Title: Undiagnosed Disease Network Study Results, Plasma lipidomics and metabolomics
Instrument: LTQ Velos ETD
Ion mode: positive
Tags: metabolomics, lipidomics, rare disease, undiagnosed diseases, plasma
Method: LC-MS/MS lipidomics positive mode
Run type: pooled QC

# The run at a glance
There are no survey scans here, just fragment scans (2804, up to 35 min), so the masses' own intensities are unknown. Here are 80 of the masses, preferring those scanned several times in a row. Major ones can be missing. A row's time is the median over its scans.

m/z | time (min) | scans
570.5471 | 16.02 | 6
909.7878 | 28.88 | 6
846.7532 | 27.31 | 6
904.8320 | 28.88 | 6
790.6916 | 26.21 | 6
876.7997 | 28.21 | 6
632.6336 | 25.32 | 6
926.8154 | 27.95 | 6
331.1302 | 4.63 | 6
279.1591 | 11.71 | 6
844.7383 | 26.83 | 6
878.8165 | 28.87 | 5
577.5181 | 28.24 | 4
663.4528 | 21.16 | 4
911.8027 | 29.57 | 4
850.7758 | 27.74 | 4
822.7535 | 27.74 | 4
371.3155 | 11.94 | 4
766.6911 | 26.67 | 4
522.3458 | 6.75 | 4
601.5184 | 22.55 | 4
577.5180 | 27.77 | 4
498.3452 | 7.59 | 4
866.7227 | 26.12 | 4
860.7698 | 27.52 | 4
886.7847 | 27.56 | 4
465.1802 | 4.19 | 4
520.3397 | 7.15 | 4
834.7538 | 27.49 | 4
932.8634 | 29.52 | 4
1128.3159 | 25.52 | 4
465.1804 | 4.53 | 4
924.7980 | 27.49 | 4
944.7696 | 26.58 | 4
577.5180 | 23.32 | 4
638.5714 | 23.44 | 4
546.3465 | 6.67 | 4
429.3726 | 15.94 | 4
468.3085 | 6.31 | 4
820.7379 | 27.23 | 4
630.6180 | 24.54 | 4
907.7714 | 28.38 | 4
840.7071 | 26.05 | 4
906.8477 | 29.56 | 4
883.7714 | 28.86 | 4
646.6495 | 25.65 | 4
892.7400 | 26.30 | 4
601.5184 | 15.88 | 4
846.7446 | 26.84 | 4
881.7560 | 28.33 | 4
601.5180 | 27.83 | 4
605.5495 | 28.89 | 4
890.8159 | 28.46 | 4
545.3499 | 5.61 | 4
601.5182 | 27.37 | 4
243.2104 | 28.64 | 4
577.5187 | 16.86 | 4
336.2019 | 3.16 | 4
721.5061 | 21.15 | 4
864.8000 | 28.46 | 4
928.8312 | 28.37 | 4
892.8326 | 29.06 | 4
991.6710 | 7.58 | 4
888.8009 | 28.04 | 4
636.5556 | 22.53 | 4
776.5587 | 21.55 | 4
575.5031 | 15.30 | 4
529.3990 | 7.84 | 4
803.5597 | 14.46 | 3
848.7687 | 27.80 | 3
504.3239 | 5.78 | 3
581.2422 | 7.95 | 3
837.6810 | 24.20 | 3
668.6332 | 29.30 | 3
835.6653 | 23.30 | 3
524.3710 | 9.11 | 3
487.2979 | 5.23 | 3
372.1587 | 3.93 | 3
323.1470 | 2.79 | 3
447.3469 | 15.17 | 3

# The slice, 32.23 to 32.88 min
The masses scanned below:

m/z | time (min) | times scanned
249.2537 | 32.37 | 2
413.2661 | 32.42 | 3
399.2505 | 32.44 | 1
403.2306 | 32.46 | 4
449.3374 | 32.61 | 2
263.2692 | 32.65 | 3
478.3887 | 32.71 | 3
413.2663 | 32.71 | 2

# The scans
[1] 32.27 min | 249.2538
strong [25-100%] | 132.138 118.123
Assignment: Small ions: 132.138 C7H18NO+, 118.123 C6H16NO+. Formula: undetermined. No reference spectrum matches.

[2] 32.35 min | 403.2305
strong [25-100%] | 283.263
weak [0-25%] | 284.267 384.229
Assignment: Best ion formula, uncertain: C20H35O8+. A better scan would help confirm this.

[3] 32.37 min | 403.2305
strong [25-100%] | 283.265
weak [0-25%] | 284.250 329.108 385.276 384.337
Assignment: Best ion formula, uncertain: C20H35O8+. A better scan would help confirm this.

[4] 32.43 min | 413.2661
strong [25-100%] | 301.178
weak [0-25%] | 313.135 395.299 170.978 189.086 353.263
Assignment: Composition C24H38NaO4+; not identified further. Another ion of the same compound would help confirm this.
Peaks: m/z 301.178 C17H26NaO3+

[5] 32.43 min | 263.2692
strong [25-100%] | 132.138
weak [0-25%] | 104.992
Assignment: Best ion formula, uncertain: C14H35N2O2+.
Peaks: m/z 132.138 C7H18NO+

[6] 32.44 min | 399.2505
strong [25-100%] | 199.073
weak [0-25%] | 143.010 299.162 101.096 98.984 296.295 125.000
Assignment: C18H39O7P, [M+H]+: Tri(butoxyethyl)phosphate or an isomer (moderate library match). CCCCOCCOP(=O)(OCCOCCCC)OCCOCCCC.
Peaks: m/z 98.984 H4O4P+ | m/z 101.096 C6H13O+ | m/z 125.000 C2H6O4P+ | m/z 143.010 C2H8O5P+ | m/z 199.073 C6H16O5P+ | m/z 299.162 C12H28O6P+

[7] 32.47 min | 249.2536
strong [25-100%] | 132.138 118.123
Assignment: Small ions: 132.138 C7H18NO+, 118.123 C6H16NO+. Formula: undetermined. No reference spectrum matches.

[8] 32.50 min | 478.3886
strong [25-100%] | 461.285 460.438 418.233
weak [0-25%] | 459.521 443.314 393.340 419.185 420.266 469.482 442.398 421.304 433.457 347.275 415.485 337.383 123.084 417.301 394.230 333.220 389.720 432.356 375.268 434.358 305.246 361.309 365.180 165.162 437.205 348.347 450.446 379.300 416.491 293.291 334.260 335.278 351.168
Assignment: Best ion formula, uncertain: C29H52NO4+. Some main peaks are unassigned, so the spectrum may be mixed.

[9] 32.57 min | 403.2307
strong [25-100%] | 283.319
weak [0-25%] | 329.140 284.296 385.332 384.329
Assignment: Best ion formula, uncertain: C20H35O8+. A better scan would help confirm this. Some main peaks are unassigned, so the spectrum may be mixed.

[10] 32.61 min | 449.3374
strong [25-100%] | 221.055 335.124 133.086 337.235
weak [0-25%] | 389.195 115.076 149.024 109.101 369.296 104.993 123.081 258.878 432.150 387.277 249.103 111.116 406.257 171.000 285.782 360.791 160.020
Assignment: Best ion formula, uncertain: C26H45N2O4+. A better scan would help confirm this.

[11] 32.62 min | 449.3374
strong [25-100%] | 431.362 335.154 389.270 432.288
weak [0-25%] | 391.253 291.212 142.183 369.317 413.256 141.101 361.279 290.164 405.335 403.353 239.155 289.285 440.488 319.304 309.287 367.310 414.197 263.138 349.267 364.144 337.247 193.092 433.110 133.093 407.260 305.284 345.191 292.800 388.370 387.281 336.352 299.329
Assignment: Best ion formula, uncertain: C26H45N2O4+. A better scan would help confirm this.

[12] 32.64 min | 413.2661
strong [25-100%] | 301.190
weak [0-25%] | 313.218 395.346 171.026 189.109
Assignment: Composition C24H38NaO4+; not identified further. Another ion of the same compound would help confirm this.

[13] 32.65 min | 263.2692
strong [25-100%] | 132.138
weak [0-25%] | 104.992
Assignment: Best ion formula, uncertain: C14H35N2O2+.
Peaks: m/z 132.138 C7H18NO+

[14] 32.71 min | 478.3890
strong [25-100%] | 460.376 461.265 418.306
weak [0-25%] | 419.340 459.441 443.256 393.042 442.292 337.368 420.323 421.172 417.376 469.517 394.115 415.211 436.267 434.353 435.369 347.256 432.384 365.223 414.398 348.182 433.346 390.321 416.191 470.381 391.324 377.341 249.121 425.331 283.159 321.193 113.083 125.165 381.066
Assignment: Best ion formula, uncertain: C29H52NO4+.

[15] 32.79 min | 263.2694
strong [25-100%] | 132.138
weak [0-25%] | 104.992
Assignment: Best ion formula, uncertain: C14H35N2O2+.
Peaks: m/z 132.138 C7H18NO+

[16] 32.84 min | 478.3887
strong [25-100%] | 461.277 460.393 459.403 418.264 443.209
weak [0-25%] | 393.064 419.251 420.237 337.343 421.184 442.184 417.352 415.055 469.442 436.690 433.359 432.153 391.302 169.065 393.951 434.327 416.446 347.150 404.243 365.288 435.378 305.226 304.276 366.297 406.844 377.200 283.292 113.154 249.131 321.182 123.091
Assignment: Best ion formula, uncertain: C29H52NO4+. Some main peaks are unassigned, so the spectrum may be mixed.

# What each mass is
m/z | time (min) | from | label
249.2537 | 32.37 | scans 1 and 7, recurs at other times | no label (perhaps background, or a peak's tail)
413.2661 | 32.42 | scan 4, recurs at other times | probably C24H38NaO4+ (perhaps background, or a peak's tail)
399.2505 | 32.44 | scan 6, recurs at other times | tentatively Tri(butoxyethyl)phosphate or an isomer, C18H39O7P [M+H]+, usually a lab contaminant (perhaps background, or a peak's tail)
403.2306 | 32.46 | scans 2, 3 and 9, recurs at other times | tentatively C20H35O8+ (perhaps background, or a peak's tail)
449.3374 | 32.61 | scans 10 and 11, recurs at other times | tentatively C26H45N2O4+ (perhaps background, or a peak's tail)
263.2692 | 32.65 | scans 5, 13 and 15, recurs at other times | tentatively C14H35N2O2+ (perhaps background, or a peak's tail)
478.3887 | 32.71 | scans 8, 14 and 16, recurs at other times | tentatively C29H52NO4+ (the spectrum may be mixed) (perhaps background, or a peak's tail)
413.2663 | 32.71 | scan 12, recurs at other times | probably C24H38NaO4+ (perhaps background, or a peak's tail)